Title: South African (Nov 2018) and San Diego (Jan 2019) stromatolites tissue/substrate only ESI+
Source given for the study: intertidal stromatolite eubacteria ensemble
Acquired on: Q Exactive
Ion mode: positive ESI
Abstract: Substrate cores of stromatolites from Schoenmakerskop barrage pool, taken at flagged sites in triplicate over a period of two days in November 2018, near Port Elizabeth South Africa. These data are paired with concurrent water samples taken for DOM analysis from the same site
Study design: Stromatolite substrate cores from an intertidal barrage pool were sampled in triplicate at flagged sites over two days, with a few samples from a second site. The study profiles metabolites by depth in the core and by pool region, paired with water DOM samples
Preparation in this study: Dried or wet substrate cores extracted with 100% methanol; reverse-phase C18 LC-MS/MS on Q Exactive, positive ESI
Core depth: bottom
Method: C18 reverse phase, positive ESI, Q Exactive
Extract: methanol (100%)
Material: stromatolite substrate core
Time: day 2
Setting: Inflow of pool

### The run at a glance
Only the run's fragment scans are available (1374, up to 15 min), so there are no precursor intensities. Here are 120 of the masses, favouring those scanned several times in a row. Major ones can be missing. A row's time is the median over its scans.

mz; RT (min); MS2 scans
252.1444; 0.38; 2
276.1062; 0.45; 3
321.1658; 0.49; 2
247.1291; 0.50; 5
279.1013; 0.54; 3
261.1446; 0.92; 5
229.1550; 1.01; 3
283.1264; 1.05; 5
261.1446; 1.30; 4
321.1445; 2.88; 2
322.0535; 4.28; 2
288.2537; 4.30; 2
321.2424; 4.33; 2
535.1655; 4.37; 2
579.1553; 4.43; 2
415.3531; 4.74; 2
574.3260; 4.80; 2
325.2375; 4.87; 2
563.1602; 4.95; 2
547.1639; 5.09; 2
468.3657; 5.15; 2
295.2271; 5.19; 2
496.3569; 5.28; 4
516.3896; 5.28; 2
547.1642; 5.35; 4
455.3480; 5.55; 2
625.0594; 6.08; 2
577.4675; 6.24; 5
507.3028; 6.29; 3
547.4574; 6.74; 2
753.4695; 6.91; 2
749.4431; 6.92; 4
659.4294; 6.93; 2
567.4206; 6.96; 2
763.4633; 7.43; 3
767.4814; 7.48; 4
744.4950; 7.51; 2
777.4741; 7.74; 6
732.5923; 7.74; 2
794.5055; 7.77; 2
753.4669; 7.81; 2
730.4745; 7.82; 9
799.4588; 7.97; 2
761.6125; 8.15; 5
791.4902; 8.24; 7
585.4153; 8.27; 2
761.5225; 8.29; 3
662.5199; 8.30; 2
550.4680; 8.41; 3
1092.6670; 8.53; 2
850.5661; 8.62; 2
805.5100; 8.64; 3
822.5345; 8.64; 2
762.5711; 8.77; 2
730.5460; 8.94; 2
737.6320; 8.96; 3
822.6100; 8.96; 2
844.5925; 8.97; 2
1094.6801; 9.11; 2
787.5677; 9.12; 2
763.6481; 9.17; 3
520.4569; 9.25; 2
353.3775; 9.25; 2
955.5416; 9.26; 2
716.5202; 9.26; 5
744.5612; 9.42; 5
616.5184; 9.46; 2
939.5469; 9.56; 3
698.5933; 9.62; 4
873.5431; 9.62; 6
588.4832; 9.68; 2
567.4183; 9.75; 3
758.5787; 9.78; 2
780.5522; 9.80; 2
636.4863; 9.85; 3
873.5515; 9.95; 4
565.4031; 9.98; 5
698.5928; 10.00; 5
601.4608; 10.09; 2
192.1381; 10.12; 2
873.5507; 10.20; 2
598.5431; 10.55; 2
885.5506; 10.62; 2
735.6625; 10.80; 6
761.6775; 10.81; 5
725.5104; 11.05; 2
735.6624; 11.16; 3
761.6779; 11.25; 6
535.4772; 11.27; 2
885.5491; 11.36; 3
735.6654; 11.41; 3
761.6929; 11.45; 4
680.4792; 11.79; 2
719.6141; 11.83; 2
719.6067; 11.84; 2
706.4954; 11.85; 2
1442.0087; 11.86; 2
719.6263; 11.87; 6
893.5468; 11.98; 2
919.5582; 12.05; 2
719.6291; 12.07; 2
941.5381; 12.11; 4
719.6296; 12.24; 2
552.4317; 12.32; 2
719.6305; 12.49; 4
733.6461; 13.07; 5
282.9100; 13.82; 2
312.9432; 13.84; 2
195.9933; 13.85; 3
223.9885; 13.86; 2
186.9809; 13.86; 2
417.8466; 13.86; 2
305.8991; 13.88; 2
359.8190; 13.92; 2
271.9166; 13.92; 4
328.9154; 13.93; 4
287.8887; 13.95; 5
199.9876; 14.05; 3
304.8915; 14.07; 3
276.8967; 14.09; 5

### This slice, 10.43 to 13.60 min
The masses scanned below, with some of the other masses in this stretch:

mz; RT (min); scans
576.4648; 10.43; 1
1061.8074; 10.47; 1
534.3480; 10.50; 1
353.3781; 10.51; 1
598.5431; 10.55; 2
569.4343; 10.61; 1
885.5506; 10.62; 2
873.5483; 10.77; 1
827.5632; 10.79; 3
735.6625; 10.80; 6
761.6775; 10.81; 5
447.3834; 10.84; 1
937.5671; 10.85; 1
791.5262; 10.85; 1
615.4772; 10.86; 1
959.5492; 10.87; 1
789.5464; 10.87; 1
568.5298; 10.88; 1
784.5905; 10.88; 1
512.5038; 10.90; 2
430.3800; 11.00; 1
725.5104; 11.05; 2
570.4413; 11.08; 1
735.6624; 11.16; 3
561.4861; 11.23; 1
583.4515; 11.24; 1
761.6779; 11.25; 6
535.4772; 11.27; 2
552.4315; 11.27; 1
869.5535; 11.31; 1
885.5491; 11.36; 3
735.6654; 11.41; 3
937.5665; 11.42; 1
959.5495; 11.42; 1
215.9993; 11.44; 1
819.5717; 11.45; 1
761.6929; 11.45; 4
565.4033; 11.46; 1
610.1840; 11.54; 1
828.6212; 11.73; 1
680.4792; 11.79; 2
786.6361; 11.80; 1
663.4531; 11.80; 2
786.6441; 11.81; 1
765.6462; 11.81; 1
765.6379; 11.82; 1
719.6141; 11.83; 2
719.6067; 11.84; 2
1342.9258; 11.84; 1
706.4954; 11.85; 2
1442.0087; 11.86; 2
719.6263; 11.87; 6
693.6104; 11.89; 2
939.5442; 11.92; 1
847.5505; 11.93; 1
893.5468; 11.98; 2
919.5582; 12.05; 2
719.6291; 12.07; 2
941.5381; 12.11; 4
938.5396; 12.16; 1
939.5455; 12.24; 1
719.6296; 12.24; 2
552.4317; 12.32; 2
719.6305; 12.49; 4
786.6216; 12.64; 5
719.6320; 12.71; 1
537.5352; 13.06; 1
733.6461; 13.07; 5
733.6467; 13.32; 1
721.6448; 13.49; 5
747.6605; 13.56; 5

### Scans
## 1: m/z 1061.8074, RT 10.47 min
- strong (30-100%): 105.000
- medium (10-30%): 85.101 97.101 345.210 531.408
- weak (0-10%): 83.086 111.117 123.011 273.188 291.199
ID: Ion formula probably C60H117O10S2+. (p = 0.58).
Peak assignments: 83.086: C6H11+ | 85.101: C6H13+ | 97.101: C7H13+ | 105.000: C3H5O2S+ | 111.117: C8H15+ | 123.011: C3H7O3S+ | 273.188: C15H29O2S+ | 291.199: C15H31O3S+ | 345.210: C18H33O4S+

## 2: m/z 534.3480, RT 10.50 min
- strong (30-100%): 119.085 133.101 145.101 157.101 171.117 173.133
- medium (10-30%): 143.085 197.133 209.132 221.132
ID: Small ions: 173.133 C13H17+, 171.117 C13H15+, 157.101 C12H13+, 145.101 C11H13+, 143.085 C11H11+, 133.101 C10H13+, 119.085 C9H11+.

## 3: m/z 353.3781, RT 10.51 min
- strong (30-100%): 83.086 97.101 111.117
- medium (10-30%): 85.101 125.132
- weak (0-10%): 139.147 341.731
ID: Likely formula C24H48O ([M+H]+, ion C24H49O+). (p = 0.85).
Peak assignments: 83.086: C6H11+ | 85.101: C6H13+ | 97.101: C7H13+ | 111.117: C8H15+ | 125.132: C9H17+

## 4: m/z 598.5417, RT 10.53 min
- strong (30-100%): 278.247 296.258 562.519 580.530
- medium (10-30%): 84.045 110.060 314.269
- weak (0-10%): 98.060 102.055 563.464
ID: A weak lead: Cer 36:1;O4, C36H71NO5, [M+H]+. (p = 0.83).
Peak assignments: 84.045: C4H6NO+ | 98.060: C5H8NO+ | 102.055: C4H8NO2+ | 110.060: C6H8NO+ | 278.247: C18H32NO+ | 296.258: C18H34NO2+ | 314.269: C18H36NO3+ | 562.519: C36H68NO3+ (2 H2O lost) | 580.530: C36H70NO4+ (H2O lost)

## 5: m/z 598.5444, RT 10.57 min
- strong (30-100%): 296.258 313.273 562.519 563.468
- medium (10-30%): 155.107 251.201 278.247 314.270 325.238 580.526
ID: A weak lead: Cer 36:1;O4, C36H71NO5, [M+H]+. (p = 0.79).
Peak assignments: 155.107: C9H15O2+ | 251.201: C16H27O2+ | 278.247: C18H32NO+ | 296.258: C18H34NO2+ | 313.273: C19H37O3+ | 314.270: C18H36NO3+ | 325.238: C19H33O4+ | 562.519: C36H68NO3+ (2 H2O lost)

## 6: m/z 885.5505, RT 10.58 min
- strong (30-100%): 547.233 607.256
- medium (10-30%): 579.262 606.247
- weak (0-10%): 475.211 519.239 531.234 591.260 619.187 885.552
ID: Tentatively Pheophytin-b, C=Cc1c(C)c2cc3nc(c4c5[nH]c(cc6nc(cc1[nH]2)C(C=O)=C6CC)c(C)c5C(=O)C4C(=O)OC)C(CCC(=O)OCC=C(C)CCCC(C)CCCC(C)CCCC(C)C)C3C or a related isomer (C55H72N4O6, [M+H]+). (p = 0.64). Likely class: Tetrapyrroles and derivatives.
Peak assignments: 519.239: C32H31N4O3+ | 547.233: C33H31N4O4+ | 579.262: C34H35N4O5+ | 591.260: C35H35N4O5+ | 606.247: C35H34N4O6+• | 607.256: C35H35N4O6+ | 885.552: precursor

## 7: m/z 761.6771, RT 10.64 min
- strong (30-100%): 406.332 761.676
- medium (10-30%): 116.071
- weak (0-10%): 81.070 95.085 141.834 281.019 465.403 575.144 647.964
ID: Small ions: 116.071 C5H10NO2+, 95.085 C7H11+, 81.070 C6H9+.

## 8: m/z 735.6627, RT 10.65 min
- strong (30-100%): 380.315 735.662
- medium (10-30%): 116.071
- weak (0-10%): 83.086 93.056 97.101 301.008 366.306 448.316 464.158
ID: Small ions: 116.071 C5H10NO2+, 97.101 C7H13+, 83.086 C6H11+.

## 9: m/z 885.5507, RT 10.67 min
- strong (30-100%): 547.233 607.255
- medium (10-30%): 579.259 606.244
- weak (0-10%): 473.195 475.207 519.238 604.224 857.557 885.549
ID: Tentatively Pheophytin-b, C=Cc1c(C)c2cc3nc(c4c5[nH]c(cc6nc(cc1[nH]2)C(C=O)=C6CC)c(C)c5C(=O)C4C(=O)OC)C(CCC(=O)OCC=C(C)CCCC(C)CCCC(C)CCCC(C)C)C3C or a related isomer (C55H72N4O6, [M+H]+). (p = 0.66). Likely class: Tetrapyrroles and derivatives.
Peak assignments: 519.238: C32H31N4O3+ | 547.233: C33H31N4O4+ | 579.259: C34H35N4O5+ | 607.255: C35H35N4O6+ | 857.557: C54H73N4O5+ (CO lost) | 885.549: precursor

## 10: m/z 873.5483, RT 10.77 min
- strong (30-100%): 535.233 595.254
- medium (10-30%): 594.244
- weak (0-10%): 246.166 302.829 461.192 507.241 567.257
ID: Likely formula C54H72N4O6 ([M+H]+, ion C54H73N4O6+). (p = 0.83).
Peak assignments: 461.192: C35H25O+ | 535.233: C32H31N4O4+ | 595.254: C34H35N4O6+

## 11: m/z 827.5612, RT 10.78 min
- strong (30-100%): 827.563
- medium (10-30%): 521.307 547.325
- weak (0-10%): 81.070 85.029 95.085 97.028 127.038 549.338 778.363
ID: Small ions: 97.028 C5H5O2+, 95.085 C7H11+, 85.029 C4H5O2+, 81.070 C6H9+.

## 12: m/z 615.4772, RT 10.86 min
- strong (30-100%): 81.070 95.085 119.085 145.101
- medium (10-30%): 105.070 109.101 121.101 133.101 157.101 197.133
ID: Tentative formulas, best first: C42H63O3+ 0.70. The first would be C42H62O3 as [M+H]+. Assuming C42H63O3+: peaks explained: 197.133 C15H17+, 157.101 C12H13+, 145.101 C11H13+, 133.101 C10H13+, 121.101 C9H13+, 119.085 C9H11+, 109.101 C8H13+, 105.070 C8H9+, 95.085 C7H11+, 81.070 C6H9+.

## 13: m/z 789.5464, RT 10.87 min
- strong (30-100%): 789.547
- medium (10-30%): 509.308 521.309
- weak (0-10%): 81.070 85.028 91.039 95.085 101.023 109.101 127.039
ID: Small ions: 127.039 C6H7O3+, 109.101 C8H13+, 101.023 C4H5O3+, 95.085 C7H11+, 91.039 C3H7O3+, 85.028 C4H5O2+, 81.070 C6H9+.

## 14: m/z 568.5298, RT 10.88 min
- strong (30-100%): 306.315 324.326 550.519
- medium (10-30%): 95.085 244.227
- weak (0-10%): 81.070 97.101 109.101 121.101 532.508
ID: A weak lead: Cer 35:1;O3, C35H69NO4, [M+H]+. (p = 0.57).
Peak assignments: 81.070: C6H9+ | 95.085: C7H11+ | 97.101: C7H13+ | 109.101: C8H13+ | 121.101: C9H13+ | 244.227: C14H30NO2+ | 306.315: C21H40N+ | 324.326: C21H42NO+ | 532.508: C35H66NO2+ (2 H2O lost) | 550.519: C35H68NO3+ (H2O lost)

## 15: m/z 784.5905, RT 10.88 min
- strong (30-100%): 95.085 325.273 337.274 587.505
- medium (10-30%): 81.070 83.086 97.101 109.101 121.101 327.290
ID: Level 4: C44H82NO10+.
Peak assignments: 81.070: C6H9+ | 83.086: C6H11+ | 95.085: C7H11+ | 97.101: C7H13+ | 109.101: C8H13+ | 121.101: C9H13+ | 325.273: C20H37O3+ | 327.290: C20H39O3+ | 337.274: C21H37O3+

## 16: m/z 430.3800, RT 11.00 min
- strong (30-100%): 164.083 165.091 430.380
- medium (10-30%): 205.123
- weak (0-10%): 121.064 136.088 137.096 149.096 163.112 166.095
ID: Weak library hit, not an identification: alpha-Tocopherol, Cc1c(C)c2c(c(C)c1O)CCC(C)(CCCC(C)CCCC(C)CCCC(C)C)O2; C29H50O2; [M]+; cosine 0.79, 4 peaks.

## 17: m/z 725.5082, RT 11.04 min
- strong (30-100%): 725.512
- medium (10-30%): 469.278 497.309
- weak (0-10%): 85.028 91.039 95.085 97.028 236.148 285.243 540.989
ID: Tentative formulas, best first: C36H74N2O10P+ 0.37. Small ions: 95.085 C7H11+, 91.039 C3H7O3+, 85.028 C4H5O2+.

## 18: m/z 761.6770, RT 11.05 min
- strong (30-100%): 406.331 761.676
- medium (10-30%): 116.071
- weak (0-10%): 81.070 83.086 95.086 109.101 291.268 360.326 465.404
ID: Small ions: 116.071 C5H10NO2+, 109.101 C8H13+, 95.086 C7H11+, 81.070 C6H9+.

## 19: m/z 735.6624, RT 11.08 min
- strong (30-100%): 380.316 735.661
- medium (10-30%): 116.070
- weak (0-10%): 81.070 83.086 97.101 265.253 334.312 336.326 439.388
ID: Tentative formulas, best first: C45H87N2O5+ 0.24. Small ions: 116.070 C5H10NO2+, 83.086 C6H11+, 81.070 C6H9+.

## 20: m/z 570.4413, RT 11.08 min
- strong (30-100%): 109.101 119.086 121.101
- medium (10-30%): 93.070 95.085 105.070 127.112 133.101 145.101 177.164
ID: Tentative formulas, best first: C38H56N3O+ 0.21. Small ions: 145.101 C11H13+, 133.101 C10H13+, 127.112 C8H15O+, 121.101 C9H13+, 119.086 C9H11+, 109.101 C8H13+, 105.070 C8H9+, 95.085 C7H11+, 93.070 C7H9+.

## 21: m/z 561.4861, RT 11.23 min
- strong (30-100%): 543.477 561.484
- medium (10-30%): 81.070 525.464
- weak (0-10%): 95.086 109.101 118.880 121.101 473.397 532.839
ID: Ion formula C36H65O4+; adduct and structure open. (p = 1.00).
Peak assignments: 81.070: C6H9+ | 95.086: C7H11+ | 109.101: C8H13+ | 121.101: C9H13+ | 473.397: C31H53O3+ (C5H12O lost) | 525.464: C36H61O2+ (2 H2O lost) | 543.477: C36H63O3+ (H2O lost) | 561.484: precursor

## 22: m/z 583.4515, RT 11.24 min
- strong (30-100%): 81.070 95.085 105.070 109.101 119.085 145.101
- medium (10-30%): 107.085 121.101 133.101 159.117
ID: Tentative formulas, best first: C41H59O2+ 0.90. Assuming C41H59O2+: peaks explained: 159.117 C12H15+, 145.101 C11H13+, 133.101 C10H13+, 121.101 C9H13+, 119.085 C9H11+, 109.101 C8H13+, 107.085 C8H11+, 105.070 C8H9+, 95.085 C7H11+, 81.070 C6H9+.

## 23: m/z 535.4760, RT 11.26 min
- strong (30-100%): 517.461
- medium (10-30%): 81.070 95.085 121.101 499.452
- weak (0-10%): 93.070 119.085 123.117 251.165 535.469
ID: Small ions: 123.117 C9H15+, 121.101 C9H13+, 119.085 C9H11+, 95.085 C7H11+, 93.070 C7H9+, 81.070 C6H9+.

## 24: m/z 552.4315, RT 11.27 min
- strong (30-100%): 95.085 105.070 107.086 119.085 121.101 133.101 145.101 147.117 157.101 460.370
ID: Tentative formulas, best first: C38H54N3+ 0.10. Small ions: 157.101 C12H13+, 147.117 C11H15+, 145.101 C11H13+, 133.101 C10H13+, 121.101 C9H13+, 119.085 C9H11+, 107.086 C8H11+, 105.070 C8H9+, 95.085 C7H11+.

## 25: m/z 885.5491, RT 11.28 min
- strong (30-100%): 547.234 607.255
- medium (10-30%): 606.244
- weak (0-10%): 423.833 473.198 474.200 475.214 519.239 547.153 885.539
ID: Tentatively Pheophytin-b, C=Cc1c(C)c2cc3nc(c4c5[nH]c(cc6nc(cc1[nH]2)C(C=O)=C6CC)c(C)c5C(=O)C4C(=O)OC)C(CCC(=O)OCC=C(C)CCCC(C)CCCC(C)CCCC(C)C)C3C or a related isomer (C55H72N4O6, [M+H]+). (p = 0.63).
Peak assignments: 519.239: C32H31N4O3+ | 547.234: C33H31N4O4+ | 607.255: C35H35N4O6+

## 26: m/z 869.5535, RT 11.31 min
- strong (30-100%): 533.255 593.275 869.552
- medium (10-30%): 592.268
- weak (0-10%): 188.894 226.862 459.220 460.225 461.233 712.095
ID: Ion formula probably C55H73N4O5+. (p = 0.51).
Peak assignments: 533.255: C33H33N4O3+ | 592.268: C35H36N4O5+• | 593.275: C35H37N4O5+ | 869.552: precursor
Ranked candidates for C55H72N4O5 [M+H]+: 0.13 C=Cc1c(C)c2cc3nc(c4c5[nH]c(cc6nc(cc1[nH]2)C(C)=C6CC)c(C)c5C(=O)C4C(=O)OC)C(CCC(=O)OCC=C(C)CCC=C(C)CCCC(C)CCCC(C)C)C3C (in silico) | 0.87 none of these

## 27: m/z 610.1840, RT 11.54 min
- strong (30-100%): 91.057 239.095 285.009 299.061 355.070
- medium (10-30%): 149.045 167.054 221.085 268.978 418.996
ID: Likely siloxane background ion. (p = 0.95)

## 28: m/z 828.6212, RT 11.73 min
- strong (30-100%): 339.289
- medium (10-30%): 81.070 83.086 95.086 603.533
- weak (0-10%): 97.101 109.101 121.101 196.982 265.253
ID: Small ions: 121.101 C9H13+, 109.101 C8H13+, 97.101 C7H13+, 95.086 C7H11+, 83.086 C6H11+, 81.070 C6H9+.

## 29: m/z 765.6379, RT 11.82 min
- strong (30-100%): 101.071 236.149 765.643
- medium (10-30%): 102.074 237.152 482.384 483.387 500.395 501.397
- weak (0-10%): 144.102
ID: Small ions: 144.102 C7H14NO2+, 101.071 C4H9N2O+.

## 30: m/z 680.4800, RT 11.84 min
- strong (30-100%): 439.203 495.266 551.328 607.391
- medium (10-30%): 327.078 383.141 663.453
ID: Likely Tris(2,4-di-tert-butylphenyl)phosphate, CC(C)(C)c1ccc(OP(=O)(Oc2ccc(C(C)(C)C)cc2C(C)(C)C)Oc2ccc(C(C)(C)C)cc2C(C)(C)C)c(C(C)(C)C)c1 (C42H63O4P, [M+NH4]+). (p = 0.84).
Peak assignments: 327.078: C18H16O4P+ | 383.141: C22H24O4P+ | 439.203: C26H32O4P+ | 495.266: C30H40O4P+ | 551.328: C34H48O4P+ | 607.391: C38H56O4P+ (C4H11N lost) | 663.453: C42H64O4P+ (NH3 lost)
Ranked candidates for C42H63O4P [M+NH4]+: 0.84 Tris(2,4-di-tert-butylphenyl)phosphate, CC(C)(C)c1ccc(OP(=O)(Oc2ccc(C(C)(C)C)cc2C(C)(C)C)Oc2ccc(C(C)(C)C)cc2C(C)(C)C)c(C(C)(C)C)c1 | 0.16 none of these

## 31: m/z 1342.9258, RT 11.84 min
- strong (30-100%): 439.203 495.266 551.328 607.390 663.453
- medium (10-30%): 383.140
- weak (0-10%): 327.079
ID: Comes out with scan 30, and the two masses fit one molecule, C42H63O4P, as [M+NH4]+ there and [2M+NH4]+ here. That would make the ion C84H130NO8P2+.

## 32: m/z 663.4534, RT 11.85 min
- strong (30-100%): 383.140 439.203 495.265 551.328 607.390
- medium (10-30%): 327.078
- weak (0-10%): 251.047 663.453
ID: Appears at about the same time as scan 30, and the two masses fit one molecule, C42H63O4P, as [M+NH4]+ there and [M+H]+ here. C42H63O4P, seen as [M+H]+. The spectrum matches Tris(2,4-di-tert-butylphenyl)phosphate, CC(C)(C)c1ccc(OP(=O)(Oc2ccc(C(C)(C)C)cc2C(C)(C)C)Oc2ccc(C(C)(C)C)cc2C(C)(C)C)c(C(C)(C)C)c1 (MSI level 2).
Peak assignments: 383.140: C22H24O4P+ | 439.203: C26H32O4P+ | 495.265: C30H40O4P+ | 551.328: C34H48O4P+ | 607.390: C38H56O4P+ (C4H8 lost) | 663.453: precursor

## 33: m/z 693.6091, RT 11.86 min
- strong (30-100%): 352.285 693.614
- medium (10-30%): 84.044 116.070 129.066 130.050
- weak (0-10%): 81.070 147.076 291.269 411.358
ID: Small ions: 147.076 C5H11N2O3+, 130.050 C5H8NO3+, 129.066 C5H9N2O2+, 116.070 C5H10NO2+, 84.044 C4H6NO+, 81.070 C6H9+. Possible markers: 84.044 (glutamate or glutamine fragment).

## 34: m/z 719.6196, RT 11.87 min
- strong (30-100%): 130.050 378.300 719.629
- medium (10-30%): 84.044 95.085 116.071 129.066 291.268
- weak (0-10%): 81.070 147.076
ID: Small ions: 147.076 C5H11N2O3+, 130.050 C5H8NO3+, 129.066 C5H9N2O2+, 116.071 C5H10NO2+, 95.085 C7H11+, 84.044 C4H6NO+, 81.070 C6H9+. Possible markers: 84.044 (glutamate or glutamine fragment).

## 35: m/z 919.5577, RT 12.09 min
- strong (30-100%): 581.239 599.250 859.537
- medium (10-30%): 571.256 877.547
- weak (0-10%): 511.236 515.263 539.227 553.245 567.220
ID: Ion formula probably C55H75N4O8+. (p = 0.63).
Peak assignments: 511.236: C35H31N2O2+ | 539.227: C31H31N4O5+ | 553.245: C32H33N4O5+ | 571.256: C32H35N4O6+ | 581.239: C33H33N4O6+ | 599.250: C33H35N4O7+ | 859.537: C53H71N4O6+ (C2H4O2 lost) | 877.547: C53H73N4O7+ (C2H2O lost)

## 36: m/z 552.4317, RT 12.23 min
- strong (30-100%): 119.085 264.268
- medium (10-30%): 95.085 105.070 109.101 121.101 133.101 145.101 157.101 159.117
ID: Tentative formulas, best first: C38H54N3+ 0.09. Small ions: 159.117 C12H15+, 157.101 C12H13+, 145.101 C11H13+, 133.101 C10H13+, 121.101 C9H13+, 119.085 C9H11+, 109.101 C8H13+, 105.070 C8H9+, 95.085 C7H11+.

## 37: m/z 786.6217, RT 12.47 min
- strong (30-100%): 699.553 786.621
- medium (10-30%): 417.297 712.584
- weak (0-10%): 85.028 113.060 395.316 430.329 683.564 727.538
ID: Small ions: 113.060 C6H9O2+, 85.028 C4H5O2+.

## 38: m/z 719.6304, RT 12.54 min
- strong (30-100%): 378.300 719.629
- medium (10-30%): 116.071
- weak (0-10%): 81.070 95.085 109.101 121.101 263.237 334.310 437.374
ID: Ion formula probably C44H83N2O5+. (p = 0.52).
Peak assignments: 81.070: C6H9+ | 95.085: C7H11+ | 109.101: C8H13+ | 116.071: C5H10NO2+ | 121.101: C9H13+ | 263.237: C18H31O+ | 334.310: C22H40NO+ | 378.300: C23H40NO3+ | 437.374: C26H49N2O3+ | 719.629: precursor

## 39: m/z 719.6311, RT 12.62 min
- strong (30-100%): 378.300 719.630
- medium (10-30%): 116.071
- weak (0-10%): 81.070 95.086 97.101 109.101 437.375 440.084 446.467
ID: Ion formula probably C44H83N2O5+. (p = 0.52).
Peak assignments: 81.070: C6H9+ | 95.086: C7H11+ | 97.101: C7H13+ | 109.101: C8H13+ | 116.071: C5H10NO2+ | 378.300: C23H40NO3+ | 437.375: C26H49N2O3+ | 719.630: precursor

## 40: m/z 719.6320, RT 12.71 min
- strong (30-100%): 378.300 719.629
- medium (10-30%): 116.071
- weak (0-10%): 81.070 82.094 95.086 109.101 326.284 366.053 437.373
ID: Tentative formulas, best first: C44H83N2O5+ 0.23. Small ions: 116.071 C5H10NO2+, 109.101 C8H13+, 95.086 C7H11+, 81.070 C6H9+.

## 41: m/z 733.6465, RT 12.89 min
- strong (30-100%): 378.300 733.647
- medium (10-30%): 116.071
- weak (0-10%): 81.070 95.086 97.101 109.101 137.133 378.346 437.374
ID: Tentative formulas, best first: C45H85N2O5+ 0.38. Small ions: 116.071 C5H10NO2+, 109.101 C8H13+, 97.101 C7H13+, 95.086 C7H11+, 81.070 C6H9+.

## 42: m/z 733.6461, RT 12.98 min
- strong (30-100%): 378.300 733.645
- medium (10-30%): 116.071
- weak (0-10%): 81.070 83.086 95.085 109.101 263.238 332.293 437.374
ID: Tentative formulas, best first: C45H85N2O5+ 0.28. Small ions: 116.071 C5H10NO2+, 109.101 C8H13+, 95.085 C7H11+, 83.086 C6H11+, 81.070 C6H9+.

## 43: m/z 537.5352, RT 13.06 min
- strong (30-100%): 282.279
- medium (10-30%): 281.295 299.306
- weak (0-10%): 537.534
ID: Likely N-[2-(hexadecanoylamino)ethyl]hexadecanamide, CCCCCCCCCCCCCCCC(=O)NCCNC(=O)CCCCCCCCCCCCCCC or a close isomer (C34H68N2O2, [M+H]+). (p = 0.73). Likely class: Fatty Acyls.
Peak assignments: 281.295: C18H37N2+ | 282.279: C18H36NO+ | 299.306: C18H39N2O+ | 537.534: precursor

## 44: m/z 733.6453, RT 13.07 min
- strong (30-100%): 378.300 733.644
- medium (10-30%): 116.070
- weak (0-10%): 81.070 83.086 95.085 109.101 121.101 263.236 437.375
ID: Tentative formulas, best first: C45H85N2O5+ 0.46. Small ions: 116.070 C5H10NO2+, 109.101 C8H13+, 95.085 C7H11+, 83.086 C6H11+, 81.070 C6H9+.

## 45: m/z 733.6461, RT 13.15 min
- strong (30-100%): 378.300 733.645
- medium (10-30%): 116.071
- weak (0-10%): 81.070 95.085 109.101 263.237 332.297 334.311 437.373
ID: Tentative formulas, best first: C45H85N2O5+ 0.55. Assuming C45H85N2O5+: assigned ions: 437.373 C26H49N2O3+, 378.300 C23H40NO3+, 334.311 C22H40NO+, 263.237 C18H31O+, 116.071 C5H10NO2+, 109.101 C8H13+, 95.085 C7H11+, 81.070 C6H9+.

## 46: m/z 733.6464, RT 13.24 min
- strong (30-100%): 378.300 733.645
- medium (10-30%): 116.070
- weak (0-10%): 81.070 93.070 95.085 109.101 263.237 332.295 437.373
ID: Tentative formulas, best first: C45H85N2O5+ 0.40. Small ions: 116.070 C5H10NO2+, 109.101 C8H13+, 95.085 C7H11+, 93.070 C7H9+, 81.070 C6H9+.

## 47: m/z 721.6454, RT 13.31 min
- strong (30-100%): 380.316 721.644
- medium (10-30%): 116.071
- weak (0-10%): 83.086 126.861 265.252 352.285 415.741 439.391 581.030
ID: Tentative formulas, best first: C44H85N2O5+ 0.60. Assuming C44H85N2O5+: assigned product ions: 439.391 C26H51N2O3+, 380.316 C23H42NO3+, 352.285 C21H38NO3+, 265.252 C18H33O+, 116.071 C5H10NO2+, 83.086 C6H11+.

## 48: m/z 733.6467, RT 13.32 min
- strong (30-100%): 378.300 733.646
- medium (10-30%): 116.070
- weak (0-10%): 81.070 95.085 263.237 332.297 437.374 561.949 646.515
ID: Tentative formulas, best first: C45H85N2O5+ 0.24. Small ions: 116.070 C5H10NO2+, 95.085 C7H11+, 81.070 C6H9+.

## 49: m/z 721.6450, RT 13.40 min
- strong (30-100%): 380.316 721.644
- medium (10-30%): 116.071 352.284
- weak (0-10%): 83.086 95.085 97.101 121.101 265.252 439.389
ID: Tentative formulas, best first: C44H85N2O5+ 0.62. Assuming C44H85N2O5+: peaks explained: 439.389 C26H51N2O3+, 380.316 C23H42NO3+, 352.284 C21H38NO3+, 265.252 C18H33O+, 121.101 C9H13+, 116.071 C5H10NO2+, 97.101 C7H13+, 95.085 C7H11+, 83.086 C6H11+.

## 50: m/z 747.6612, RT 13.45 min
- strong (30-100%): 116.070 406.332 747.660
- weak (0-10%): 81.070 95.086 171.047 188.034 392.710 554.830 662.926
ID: Tentative formulas, best first: C46H87N2O5+ 0.46. Small ions: 116.070 C5H10NO2+, 95.086 C7H11+, 81.070 C6H9+.

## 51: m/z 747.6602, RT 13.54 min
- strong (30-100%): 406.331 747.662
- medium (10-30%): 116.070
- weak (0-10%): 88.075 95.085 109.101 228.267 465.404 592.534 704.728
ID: Tentative formulas, best first: C46H87N2O5+ 0.42. Small ions: 116.070 C5H10NO2+, 109.101 C8H13+, 95.085 C7H11+, 88.075 C4H10NO+.

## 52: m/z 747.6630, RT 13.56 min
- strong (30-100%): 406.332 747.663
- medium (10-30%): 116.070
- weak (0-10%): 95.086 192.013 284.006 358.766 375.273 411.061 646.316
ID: Small ions: 116.070 C5H10NO2+, 95.086 C7H11+.

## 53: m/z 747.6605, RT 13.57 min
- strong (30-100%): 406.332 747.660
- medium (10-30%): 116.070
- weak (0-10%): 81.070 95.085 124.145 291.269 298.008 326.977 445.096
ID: Tentative formulas, best first: C46H87N2O5+ 0.39. Small ions: 116.070 C5H10NO2+, 95.085 C7H11+, 81.070 C6H9+.

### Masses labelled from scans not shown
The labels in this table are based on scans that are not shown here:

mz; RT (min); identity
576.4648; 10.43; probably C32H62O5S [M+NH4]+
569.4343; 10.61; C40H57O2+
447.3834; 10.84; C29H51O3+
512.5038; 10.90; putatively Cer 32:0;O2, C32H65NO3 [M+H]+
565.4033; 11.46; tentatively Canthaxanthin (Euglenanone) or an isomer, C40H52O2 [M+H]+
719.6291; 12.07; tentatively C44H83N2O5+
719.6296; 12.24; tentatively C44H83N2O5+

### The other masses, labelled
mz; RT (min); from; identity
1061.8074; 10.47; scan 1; tentatively C60H117O10S2+
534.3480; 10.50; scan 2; no label
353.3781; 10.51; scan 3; probably C24H48O [M+H]+
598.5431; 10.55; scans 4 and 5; tentatively Cer 36:1;O4, C36H71NO5 [M+H]+
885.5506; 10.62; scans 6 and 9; tentatively Pheophytin-b or an isomer, C55H72N4O6 [M+H]+
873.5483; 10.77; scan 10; probably C54H72N4O6 [M+H]+
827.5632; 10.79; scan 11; no label
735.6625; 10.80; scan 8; no label
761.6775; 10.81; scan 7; no label
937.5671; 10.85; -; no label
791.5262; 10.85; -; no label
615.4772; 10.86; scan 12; no label
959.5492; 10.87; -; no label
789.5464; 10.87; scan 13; no label
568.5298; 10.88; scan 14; tentatively Cer 35:1;O3, C35H69NO4 [M+H]+
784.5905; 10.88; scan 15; C44H82NO10+
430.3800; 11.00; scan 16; no label
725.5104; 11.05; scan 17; no label
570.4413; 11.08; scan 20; no label
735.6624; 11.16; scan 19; no label
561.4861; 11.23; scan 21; C36H65O4+
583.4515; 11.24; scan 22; no label
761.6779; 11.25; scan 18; no label
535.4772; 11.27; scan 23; no label
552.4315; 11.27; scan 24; no label
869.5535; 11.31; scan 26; tentatively C55H73N4O5+
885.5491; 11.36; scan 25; tentatively Pheophytin-b or an isomer, C55H72N4O6 [M+H]+
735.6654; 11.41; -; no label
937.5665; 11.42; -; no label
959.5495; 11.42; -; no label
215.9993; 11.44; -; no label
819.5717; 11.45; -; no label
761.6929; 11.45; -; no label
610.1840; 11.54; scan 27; probably a siloxane background ion
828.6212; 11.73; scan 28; no label
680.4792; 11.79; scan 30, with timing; probably [M+NH4]+ of the molecule that gives 663.4531 (putatively Tris(2,4-di-tert-butylphenyl)phosphate), usually a lab contaminant
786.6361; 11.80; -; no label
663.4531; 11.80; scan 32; putatively Tris(2,4-di-tert-butylphenyl)phosphate, C42H63O4P [M+H]+, usually a lab contaminant
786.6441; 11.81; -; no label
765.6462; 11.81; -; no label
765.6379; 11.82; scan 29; no label
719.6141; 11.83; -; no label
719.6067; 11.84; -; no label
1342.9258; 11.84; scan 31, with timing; probably [2M+NH4]+ of the molecule that gives 663.4531 (putatively Tris(2,4-di-tert-butylphenyl)phosphate), usually a lab contaminant
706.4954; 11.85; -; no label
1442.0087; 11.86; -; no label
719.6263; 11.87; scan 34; no label
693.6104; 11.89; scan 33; no label
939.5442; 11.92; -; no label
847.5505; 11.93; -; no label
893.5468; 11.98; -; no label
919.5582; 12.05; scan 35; tentatively C55H75N4O8+
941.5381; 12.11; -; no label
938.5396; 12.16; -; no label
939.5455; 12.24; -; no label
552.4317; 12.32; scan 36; no label
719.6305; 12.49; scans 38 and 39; tentatively C44H83N2O5+
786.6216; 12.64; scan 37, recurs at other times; no label (perhaps background, or a peak's tail)
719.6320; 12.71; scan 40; no label
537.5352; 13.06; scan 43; likely N-[2-(hexadecanoylamino)ethyl]hexadecanamide or an isomer, C34H68N2O2 [M+H]+, usually a lab contaminant
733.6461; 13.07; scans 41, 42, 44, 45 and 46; no label
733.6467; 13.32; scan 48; no label
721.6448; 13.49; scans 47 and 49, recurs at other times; no label (perhaps background, or a peak's tail)
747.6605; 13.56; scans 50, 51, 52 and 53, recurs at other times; no label (perhaps background, or a peak's tail)

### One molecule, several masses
- At 11.80 min, 3 masses probably come from one molecule, putatively Tris(2,4-di-tert-butylphenyl)phosphate (C42H63O4P), usually a lab contaminant: 663.4531 [M+H]+, 680.4792 [M+NH4]+ and 1342.9258 [2M+NH4]+.